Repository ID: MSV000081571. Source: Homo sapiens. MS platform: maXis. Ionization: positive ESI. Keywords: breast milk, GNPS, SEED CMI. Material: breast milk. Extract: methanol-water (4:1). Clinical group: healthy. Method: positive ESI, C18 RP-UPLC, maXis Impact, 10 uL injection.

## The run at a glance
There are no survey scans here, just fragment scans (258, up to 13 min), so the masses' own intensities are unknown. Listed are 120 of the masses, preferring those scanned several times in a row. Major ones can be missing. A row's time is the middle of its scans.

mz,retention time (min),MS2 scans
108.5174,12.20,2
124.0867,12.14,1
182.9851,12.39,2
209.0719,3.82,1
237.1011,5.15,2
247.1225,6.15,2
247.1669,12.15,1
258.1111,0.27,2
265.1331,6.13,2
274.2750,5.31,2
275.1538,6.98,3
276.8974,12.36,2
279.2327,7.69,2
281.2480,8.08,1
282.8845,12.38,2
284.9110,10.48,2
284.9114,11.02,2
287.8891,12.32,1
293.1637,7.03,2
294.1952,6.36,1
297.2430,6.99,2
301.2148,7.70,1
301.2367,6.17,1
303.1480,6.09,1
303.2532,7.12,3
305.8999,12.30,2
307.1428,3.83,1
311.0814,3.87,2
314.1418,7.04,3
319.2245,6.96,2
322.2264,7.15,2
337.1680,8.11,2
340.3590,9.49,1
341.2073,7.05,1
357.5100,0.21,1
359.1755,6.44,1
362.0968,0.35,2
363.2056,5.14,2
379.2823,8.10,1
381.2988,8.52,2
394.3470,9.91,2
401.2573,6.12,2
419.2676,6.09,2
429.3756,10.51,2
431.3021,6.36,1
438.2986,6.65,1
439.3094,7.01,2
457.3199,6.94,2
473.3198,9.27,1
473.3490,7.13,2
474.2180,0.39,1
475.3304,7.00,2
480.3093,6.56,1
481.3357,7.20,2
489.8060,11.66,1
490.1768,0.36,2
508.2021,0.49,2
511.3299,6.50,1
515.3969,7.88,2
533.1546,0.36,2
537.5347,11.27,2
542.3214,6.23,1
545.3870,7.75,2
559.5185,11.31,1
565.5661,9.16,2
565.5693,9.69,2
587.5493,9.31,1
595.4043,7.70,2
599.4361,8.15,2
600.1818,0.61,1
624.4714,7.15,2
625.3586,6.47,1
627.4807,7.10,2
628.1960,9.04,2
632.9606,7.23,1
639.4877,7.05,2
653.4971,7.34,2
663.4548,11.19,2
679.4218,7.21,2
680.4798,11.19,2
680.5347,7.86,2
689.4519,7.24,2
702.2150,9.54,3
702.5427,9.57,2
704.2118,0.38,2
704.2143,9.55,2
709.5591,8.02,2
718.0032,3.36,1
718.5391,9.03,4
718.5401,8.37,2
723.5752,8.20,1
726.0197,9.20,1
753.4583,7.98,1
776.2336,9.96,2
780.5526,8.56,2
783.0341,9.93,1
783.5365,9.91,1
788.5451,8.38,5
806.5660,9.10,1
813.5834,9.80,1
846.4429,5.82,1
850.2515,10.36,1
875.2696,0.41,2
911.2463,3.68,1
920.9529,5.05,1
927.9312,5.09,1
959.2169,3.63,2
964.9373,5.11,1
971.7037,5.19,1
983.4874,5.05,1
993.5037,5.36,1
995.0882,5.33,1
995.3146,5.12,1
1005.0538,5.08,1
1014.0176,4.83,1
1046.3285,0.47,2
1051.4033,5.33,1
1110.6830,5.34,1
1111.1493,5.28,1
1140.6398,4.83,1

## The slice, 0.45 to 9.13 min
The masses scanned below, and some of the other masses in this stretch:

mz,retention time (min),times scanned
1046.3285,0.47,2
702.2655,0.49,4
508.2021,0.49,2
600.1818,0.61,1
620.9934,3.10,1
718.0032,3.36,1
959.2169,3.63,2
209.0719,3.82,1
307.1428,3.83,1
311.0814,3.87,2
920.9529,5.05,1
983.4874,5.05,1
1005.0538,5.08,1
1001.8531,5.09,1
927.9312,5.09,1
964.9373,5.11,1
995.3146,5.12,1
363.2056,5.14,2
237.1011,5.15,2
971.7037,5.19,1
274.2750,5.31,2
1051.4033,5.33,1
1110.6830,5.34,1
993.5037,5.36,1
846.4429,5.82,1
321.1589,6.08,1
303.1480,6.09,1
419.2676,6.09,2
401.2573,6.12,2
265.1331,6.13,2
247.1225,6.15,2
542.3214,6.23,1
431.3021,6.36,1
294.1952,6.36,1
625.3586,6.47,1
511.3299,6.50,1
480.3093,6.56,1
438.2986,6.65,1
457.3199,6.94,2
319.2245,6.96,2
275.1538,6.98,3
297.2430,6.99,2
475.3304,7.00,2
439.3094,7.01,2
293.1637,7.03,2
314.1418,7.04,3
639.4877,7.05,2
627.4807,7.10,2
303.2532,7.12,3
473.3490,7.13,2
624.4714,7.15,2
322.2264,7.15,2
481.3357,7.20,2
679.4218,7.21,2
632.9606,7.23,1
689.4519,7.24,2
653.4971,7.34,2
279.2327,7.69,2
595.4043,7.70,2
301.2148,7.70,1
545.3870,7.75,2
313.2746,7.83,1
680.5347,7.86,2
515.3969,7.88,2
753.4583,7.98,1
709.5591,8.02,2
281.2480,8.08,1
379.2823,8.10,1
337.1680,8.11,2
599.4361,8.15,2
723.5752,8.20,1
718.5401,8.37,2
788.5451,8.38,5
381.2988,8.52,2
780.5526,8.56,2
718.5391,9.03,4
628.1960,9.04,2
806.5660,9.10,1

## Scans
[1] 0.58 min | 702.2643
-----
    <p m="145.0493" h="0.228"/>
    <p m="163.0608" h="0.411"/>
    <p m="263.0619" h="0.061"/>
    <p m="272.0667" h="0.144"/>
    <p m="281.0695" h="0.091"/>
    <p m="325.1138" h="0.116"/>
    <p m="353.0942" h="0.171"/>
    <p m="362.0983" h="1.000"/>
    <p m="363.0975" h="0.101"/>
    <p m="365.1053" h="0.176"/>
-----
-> Not annotated.

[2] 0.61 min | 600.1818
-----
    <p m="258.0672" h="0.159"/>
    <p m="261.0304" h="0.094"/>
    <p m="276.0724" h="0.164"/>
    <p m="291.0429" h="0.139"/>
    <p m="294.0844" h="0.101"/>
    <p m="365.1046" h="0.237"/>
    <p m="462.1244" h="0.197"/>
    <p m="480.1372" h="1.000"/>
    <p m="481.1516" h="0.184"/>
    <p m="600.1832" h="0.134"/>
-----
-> Candidate ion formulas, none certain: C28H30N3O12+, score 0.10.

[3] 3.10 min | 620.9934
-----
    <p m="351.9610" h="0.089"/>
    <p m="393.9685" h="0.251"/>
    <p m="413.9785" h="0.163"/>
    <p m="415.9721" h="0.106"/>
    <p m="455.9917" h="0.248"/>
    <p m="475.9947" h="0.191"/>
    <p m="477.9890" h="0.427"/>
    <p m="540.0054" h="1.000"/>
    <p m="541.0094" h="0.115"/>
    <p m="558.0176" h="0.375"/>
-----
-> Reads as inorganic or metal-containing ion. (p = 0.80)

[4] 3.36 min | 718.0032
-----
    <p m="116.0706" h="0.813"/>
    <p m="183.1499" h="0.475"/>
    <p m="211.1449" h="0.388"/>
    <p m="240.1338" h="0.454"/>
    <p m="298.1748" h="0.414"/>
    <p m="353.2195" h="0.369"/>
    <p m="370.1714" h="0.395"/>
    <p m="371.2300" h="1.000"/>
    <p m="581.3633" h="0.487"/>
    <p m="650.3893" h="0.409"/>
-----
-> Small ions: 116.0706 C5H10NO2+.

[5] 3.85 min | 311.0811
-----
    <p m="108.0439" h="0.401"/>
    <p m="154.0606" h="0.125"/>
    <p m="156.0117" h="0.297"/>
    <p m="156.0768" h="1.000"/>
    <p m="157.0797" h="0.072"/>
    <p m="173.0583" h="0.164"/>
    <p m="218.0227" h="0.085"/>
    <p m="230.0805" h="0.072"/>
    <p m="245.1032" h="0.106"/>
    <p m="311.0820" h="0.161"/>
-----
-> Likely Sulfadimethoxine, COc1cc(NS(=O)(=O)c2ccc(N)cc2)nc(OC)n1 (C12H14N4O4S, [M+H]+). (p = 0.78).
Ranked candidates for C12H14N4O4S [M+H]+: Sulfadimethoxine, COc1cc(NS(=O)(=O)c2ccc(N)cc2)nc(OC)n1 (0.78); sulphamoprine, COc1cc(OC)nc(NS(=O)(=O)c2ccc(N)cc2)n1 (0.09); Sulfadoxine, COc1ncnc(NS(=O)(=O)c2ccc(N)cc2)c1OC (0.05); other (0.08)
Peak formulas, by exact mass: 311.0820: C12H15N4O4S+ (precursor); 245.1032: C12H13N4O2+; 218.0227: C6H8N3O4S+ (piece *S(=O)(=O)Nc1cc(OC)nc(OC)n1); 173.0583: C9H7N3O+•; 156.0768: C6H10N3O2+ (piece *Nc1cc(OC)nc(OC)n1); 156.0117: C6H6NO2S+ (piece *S(=O)(=O)c1ccc(N)cc1); 154.0606: C6H8N3O2+ (piece *Nc1cc(OC)nc(OC)n1); 108.0439: C6H6NO+

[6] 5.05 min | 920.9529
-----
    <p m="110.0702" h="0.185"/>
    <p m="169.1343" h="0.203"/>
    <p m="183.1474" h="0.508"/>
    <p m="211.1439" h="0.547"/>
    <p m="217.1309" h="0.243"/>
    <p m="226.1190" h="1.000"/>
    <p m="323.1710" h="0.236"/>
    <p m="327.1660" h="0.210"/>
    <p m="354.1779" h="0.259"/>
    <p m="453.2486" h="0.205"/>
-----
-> Small ions: 169.1343 C9H17N2O+.

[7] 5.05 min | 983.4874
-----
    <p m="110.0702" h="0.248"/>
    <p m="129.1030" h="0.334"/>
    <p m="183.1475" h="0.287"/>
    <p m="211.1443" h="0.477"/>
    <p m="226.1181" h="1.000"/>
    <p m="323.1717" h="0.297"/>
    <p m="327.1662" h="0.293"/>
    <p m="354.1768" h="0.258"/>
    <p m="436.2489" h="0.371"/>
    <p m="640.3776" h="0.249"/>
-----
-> Small ions: 129.1030 C6H13N2O+.

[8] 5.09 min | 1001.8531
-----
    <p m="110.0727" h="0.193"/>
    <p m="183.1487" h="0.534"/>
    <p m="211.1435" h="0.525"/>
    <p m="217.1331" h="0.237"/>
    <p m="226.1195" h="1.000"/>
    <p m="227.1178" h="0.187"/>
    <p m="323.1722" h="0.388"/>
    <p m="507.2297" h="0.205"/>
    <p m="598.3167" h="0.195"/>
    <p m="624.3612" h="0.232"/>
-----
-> Tentative composition C64H114NaO6+. This ion alone may not settle the call. Some main peaks are unassigned, so the spectrum may be mixed.

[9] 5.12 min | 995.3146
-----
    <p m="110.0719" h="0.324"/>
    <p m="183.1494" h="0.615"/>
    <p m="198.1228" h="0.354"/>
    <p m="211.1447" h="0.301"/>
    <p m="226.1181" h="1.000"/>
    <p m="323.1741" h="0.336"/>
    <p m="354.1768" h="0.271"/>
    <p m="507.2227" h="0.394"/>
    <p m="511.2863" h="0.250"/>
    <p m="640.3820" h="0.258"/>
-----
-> Unassigned.

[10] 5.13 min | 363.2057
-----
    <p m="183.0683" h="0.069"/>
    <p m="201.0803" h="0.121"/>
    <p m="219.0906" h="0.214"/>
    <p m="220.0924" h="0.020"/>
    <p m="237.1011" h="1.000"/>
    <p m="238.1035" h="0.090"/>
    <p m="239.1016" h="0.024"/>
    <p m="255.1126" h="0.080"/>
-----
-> Candidate ion formulas, none certain: C23H27N2O2+, score 0.42.

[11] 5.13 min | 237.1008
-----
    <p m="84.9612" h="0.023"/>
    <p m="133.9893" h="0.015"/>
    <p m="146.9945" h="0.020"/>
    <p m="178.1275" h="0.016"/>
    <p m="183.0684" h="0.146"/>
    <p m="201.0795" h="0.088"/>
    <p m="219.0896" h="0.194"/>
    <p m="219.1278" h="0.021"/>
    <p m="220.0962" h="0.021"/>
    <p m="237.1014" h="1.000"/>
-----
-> Tentative composition C15H13N2O+. A better scan would help confirm this.

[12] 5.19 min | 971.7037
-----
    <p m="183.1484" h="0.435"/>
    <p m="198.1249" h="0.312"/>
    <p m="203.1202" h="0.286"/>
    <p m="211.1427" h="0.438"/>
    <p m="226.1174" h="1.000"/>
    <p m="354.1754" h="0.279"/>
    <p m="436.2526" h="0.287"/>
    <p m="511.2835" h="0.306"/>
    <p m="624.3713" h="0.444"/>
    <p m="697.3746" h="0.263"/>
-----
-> Unassigned.

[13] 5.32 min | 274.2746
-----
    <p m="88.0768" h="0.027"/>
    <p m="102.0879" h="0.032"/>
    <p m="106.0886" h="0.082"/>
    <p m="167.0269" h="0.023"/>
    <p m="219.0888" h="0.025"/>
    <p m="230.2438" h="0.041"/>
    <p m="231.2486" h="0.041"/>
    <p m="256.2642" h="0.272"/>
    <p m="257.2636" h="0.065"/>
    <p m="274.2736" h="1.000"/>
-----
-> Tentative composition C16H36NO2+. (p = 0.88).
Ranked candidates: Palmitic acid, CCCCCCCCCCCCCCCC(=O)O as [M+NH4]+ (0.28); Lauryldiethanolamine, CCCCCCCCCCCCN(CCO)CCO as [M+H]+ (0.07); other (0.65)
Peak formulas, by exact mass: 274.2736: C16H36NO2+ (precursor); 256.2642: C16H34NO+

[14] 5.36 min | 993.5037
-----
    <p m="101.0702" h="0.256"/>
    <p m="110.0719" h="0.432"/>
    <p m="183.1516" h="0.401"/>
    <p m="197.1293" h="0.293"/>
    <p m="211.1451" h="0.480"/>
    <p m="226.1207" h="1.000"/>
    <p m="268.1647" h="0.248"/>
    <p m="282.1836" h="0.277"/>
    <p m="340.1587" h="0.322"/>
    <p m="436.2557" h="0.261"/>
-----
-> Small ions: 101.0702 C4H9N2O+.

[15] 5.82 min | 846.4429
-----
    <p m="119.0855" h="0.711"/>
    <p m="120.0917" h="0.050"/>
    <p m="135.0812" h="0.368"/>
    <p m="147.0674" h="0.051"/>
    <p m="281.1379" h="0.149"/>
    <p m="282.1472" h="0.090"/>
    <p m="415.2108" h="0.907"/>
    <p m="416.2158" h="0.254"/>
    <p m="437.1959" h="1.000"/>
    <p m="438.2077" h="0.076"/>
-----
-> Tentative composition C48H64NO12+. This ion alone may not settle the call. (p = 0.75).
Peak formulas, by exact mass: 438.2077: C29H28NO3+; 437.1959: C26H29O6+; 415.2108: C24H31O6+; 281.1379: C15H21O5+; 135.0812: C9H11O+; 119.0855: C9H11+

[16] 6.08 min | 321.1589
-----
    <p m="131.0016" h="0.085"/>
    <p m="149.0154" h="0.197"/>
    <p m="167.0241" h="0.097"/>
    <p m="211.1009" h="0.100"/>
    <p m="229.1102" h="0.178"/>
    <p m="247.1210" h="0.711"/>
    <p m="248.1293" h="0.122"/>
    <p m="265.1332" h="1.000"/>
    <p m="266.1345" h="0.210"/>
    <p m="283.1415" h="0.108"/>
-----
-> Candidate ion formulas, none certain: C16H27NaO3P+, score 0.17.

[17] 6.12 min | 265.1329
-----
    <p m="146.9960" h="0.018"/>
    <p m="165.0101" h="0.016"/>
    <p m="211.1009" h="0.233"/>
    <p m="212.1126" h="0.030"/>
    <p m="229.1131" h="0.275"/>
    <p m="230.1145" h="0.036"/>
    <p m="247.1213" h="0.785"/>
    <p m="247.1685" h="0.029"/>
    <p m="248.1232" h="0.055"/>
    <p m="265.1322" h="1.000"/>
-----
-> Tentative composition C17H17N2O+. A better scan would help confirm this.

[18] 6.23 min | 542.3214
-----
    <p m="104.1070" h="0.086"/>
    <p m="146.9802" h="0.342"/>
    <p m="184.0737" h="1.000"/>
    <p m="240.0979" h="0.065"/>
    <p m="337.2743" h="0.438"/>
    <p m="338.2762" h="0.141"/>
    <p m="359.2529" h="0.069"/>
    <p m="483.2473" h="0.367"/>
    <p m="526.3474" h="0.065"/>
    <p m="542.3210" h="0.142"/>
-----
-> Tentative composition C26H50NNaO7P+. (p = 0.87).
Peak formulas, by exact mass: 542.3210: C26H50NNaO7P+ (precursor); 483.2473: C23H41NaO7P+; 337.2743: C21H37O3+; 104.1070: C5H14NO+

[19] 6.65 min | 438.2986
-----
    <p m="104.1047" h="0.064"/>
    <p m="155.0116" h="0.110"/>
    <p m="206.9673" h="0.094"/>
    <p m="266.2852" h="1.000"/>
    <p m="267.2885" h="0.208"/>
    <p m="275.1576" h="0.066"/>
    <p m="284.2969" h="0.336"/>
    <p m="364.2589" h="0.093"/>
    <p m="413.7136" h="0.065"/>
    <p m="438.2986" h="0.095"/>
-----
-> A weak lead: LPE O-16:1, C21H44NO6P, [M+H]+. (p = 0.59).
Peak formulas, by exact mass: 438.2986: C21H45NO6P+ (precursor); 266.2852: C18H36N+

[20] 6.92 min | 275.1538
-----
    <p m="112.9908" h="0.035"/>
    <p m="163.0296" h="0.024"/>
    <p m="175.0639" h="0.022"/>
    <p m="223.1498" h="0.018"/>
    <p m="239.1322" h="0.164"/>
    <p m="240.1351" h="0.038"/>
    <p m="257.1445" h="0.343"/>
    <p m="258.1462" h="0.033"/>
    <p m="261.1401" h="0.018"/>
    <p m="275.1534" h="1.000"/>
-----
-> Mass differences fit H2O to 257.1445, 2 H2O to 239.1322.

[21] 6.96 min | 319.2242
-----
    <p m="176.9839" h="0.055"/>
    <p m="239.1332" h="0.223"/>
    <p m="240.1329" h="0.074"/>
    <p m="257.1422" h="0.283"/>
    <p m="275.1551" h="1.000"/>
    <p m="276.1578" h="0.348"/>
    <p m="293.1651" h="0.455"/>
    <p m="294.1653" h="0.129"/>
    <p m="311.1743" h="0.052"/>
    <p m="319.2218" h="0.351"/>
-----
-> Composition C18H32NaO3+; not identified further. This ion alone may not settle the call. Some main peaks are unassigned, so the spectrum may be mixed.

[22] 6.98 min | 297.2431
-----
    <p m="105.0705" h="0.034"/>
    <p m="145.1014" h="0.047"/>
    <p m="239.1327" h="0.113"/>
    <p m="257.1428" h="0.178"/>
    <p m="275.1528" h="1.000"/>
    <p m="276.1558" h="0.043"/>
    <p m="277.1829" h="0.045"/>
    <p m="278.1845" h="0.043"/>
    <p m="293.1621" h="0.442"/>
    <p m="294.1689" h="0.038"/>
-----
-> Composition C18H33O3+; not identified further. A better scan would help confirm this. Some main peaks are unassigned, so the spectrum may be mixed.

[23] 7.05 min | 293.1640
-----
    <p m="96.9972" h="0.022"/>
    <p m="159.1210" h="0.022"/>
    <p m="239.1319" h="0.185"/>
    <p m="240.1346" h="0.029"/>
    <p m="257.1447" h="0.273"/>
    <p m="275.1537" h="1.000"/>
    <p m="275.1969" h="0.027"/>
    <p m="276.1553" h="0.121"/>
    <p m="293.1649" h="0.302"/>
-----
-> Mass differences fit H2O to 275.1537. Candidate ion formulas, none certain: C19H21N2O+, score 0.72. The first would be C19H20N2O as [M+H]+.

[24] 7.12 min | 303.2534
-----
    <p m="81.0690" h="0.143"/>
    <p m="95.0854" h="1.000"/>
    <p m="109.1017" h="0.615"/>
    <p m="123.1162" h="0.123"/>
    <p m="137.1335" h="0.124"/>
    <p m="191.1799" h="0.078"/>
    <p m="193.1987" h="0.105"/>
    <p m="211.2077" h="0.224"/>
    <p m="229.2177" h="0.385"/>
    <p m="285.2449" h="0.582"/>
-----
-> A weak lead: MG 14:0, C17H34O4, [M+H]+. A better scan would help confirm this. (p = 0.67).
Peak formulas, by exact mass: 191.1799: C14H23+; 137.1335: C10H17+; 123.1162: C9H15+; 109.1017: C8H13+; 95.0854: C7H11+; 81.0690: C6H9+

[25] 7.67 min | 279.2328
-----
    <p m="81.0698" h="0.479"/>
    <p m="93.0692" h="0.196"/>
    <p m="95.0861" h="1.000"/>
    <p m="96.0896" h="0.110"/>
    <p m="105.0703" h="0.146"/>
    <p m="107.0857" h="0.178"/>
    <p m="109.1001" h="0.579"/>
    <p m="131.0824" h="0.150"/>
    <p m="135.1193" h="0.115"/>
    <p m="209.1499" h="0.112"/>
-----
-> Composition C18H31O2+; not identified further. A better scan would help confirm this. (p = 0.98).
Peak formulas, by exact mass: 107.0857: C8H11+; 105.0703: C8H9+; 95.0861: C7H11+; 93.0692: C7H9+; 81.0698: C6H9+

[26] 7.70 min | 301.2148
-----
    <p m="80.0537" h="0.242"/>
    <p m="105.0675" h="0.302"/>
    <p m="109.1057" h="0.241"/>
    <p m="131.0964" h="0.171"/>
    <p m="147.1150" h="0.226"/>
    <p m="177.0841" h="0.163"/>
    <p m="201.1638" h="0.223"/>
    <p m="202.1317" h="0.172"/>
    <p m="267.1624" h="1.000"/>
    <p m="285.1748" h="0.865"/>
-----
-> Tentative composition C18H30NaO2+. A better scan would help confirm this. Some main peaks are unassigned, so the spectrum may be mixed.

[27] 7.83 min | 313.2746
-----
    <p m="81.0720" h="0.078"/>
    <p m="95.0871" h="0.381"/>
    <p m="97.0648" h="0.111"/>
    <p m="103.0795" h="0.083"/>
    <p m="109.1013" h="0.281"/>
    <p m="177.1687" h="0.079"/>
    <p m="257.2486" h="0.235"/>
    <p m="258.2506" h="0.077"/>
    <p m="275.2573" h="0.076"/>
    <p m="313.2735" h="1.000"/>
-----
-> Tentative composition C19H37O3+.

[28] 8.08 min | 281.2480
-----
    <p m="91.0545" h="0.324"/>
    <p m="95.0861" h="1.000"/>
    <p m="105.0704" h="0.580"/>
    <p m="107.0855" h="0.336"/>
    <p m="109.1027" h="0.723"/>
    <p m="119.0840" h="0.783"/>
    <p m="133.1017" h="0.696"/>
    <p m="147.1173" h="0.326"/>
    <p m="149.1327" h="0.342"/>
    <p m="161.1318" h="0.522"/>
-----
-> Composition C18H33O2+; not identified further. A better scan would help confirm this. (p = 0.98).
Peak formulas, by exact mass: 149.1327: C11H17+; 147.1173: C11H15+; 133.1017: C10H13+; 107.0855: C8H11+; 105.0704: C8H9+; 95.0861: C7H11+; 91.0545: C7H7+

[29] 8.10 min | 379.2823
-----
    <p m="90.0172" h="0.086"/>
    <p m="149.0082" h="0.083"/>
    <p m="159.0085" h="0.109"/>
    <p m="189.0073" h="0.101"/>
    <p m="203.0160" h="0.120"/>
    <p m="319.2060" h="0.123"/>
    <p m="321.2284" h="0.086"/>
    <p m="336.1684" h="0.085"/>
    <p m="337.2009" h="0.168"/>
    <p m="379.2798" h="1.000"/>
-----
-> Composition C21H40NaO4+; not identified further. This ion alone may not settle the call.

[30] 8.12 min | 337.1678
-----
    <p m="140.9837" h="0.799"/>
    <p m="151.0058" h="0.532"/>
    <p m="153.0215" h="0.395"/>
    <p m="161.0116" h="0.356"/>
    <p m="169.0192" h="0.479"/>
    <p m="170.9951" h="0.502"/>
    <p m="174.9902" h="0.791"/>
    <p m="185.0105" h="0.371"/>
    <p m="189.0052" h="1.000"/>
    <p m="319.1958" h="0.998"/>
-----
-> Reads as metal adduct ion. A better scan would help confirm this. (p = 0.70)

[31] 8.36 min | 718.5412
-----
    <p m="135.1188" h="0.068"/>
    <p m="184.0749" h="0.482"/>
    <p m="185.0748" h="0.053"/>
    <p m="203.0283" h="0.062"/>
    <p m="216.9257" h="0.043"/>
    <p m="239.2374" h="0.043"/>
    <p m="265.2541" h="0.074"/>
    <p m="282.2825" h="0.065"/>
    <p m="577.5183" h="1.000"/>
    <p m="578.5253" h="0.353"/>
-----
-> Composition C39H77NO8P+; not identified further. (p = 0.94). Likely class: Glycerophospholipids. A better scan would help confirm this.
Peak formulas, by exact mass: 578.5253: C33H73NO4P+; 577.5183: C37H69O4+; 239.2374: C16H31O+; 184.0749: C12H10NO+

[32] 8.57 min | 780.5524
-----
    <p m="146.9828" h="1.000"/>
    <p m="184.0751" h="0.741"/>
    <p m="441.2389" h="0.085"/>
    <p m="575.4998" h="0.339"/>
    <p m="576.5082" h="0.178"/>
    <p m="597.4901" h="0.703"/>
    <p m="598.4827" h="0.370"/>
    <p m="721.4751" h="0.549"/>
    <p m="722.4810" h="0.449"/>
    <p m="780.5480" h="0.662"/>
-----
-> Composition C42H80NNaO8P+; not identified further. (p = 0.98).
Peak formulas, by exact mass: 780.5480: C42H80NNaO8P+ (precursor); 721.4751: C39H71NaO8P+; 597.4901: C39H65O4+; 575.4998: C35H68NaO4+; 184.0751: C12H10NO+

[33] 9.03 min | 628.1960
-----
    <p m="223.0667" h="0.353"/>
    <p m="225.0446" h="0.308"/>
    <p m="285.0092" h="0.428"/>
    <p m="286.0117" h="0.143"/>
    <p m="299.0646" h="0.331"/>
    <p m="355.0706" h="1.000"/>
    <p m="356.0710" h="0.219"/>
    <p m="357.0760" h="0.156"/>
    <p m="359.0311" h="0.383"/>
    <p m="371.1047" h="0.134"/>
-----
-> Reads as siloxane background ion. (p = 0.95)

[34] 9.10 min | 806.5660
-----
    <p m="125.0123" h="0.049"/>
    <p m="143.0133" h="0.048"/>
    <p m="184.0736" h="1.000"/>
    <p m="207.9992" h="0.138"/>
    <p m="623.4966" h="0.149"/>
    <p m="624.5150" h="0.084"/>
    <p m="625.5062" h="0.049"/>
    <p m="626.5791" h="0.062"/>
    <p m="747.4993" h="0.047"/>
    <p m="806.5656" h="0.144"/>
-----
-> Probably PC 38:6, C46H80NO8P, as [M+H]+. (p = 0.73).
Peak formulas, by exact mass: 806.5656: C46H81NO8P+ (precursor); 747.4993: C43H72O8P+; 624.5150: C44H66NO+; 184.0736: C5H15NO4P+

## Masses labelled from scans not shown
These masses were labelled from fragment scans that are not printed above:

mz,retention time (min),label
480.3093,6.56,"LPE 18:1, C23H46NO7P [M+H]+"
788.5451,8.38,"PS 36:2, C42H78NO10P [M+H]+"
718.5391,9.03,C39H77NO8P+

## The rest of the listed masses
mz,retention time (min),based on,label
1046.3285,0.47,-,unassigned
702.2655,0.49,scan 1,unassigned
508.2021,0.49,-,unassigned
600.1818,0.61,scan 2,unassigned
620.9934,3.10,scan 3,probably an inorganic or metal-containing ion
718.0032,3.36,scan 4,unassigned
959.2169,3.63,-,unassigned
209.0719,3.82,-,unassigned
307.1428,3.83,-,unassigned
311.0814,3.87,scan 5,"likely Sulfadimethoxine, C12H14N4O4S [M+H]+, often an added standard"
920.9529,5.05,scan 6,unassigned
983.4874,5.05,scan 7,unassigned
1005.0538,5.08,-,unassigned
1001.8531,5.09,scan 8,tentatively C64H114NaO6+ (the spectrum may be mixed)
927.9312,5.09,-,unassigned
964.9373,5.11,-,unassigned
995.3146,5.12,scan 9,unassigned
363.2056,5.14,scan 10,unassigned
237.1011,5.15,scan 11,tentatively C15H13N2O+
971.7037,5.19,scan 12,unassigned
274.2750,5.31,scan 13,tentatively C16H36NO2+
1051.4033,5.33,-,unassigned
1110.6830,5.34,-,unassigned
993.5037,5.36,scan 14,unassigned
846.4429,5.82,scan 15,tentatively C48H64NO12+
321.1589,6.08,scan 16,unassigned
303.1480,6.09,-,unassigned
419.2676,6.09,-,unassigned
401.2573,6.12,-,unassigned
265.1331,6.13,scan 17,tentatively C17H17N2O+
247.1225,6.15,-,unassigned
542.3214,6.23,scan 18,tentatively C26H50NNaO7P+
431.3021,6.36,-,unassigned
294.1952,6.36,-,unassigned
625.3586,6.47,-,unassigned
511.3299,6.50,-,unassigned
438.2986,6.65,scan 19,"tentatively LPE O-16:1, C21H44NO6P [M+H]+"
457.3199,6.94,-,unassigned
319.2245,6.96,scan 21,probably C18H32NaO3+ (the spectrum may be mixed)
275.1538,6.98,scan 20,unassigned
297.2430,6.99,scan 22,probably C18H33O3+ (the spectrum may be mixed)
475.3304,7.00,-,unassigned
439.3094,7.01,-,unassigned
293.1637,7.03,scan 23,unassigned
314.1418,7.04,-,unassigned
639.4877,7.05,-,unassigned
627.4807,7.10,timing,probably [2M+Na]+ of the molecule that gives 303.2532 (tentatively MG 14:0)
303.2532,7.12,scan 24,"tentatively MG 14:0, C17H34O4 [M+H]+"
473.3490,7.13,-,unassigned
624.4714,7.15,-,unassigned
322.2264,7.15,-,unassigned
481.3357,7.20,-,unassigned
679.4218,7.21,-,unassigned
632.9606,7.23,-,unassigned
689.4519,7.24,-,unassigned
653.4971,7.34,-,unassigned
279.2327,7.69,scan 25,probably C18H31O2+
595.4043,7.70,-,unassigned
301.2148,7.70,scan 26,tentatively C18H30NaO2+ (the spectrum may be mixed)
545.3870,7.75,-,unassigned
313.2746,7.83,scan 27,tentatively C19H37O3+
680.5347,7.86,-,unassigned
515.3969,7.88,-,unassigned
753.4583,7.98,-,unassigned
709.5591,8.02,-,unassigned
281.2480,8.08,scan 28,probably C18H33O2+
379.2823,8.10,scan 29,probably C21H40NaO4+
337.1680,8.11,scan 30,probably a metal adduct ion
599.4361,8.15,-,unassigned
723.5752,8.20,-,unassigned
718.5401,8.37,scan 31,probably C39H77NO8P+
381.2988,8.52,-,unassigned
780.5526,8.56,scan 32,C42H80NNaO8P+
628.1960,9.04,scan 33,probably a siloxane background ion
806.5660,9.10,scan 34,"likely PC 38:6, C46H80NO8P [M+H]+"

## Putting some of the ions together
- At 7.12 min, 2 masses probably come from one molecule, tentatively MG 14:0 (C17H34O4): 303.2532 [M+H]+ and 627.4807 [2M+Na]+.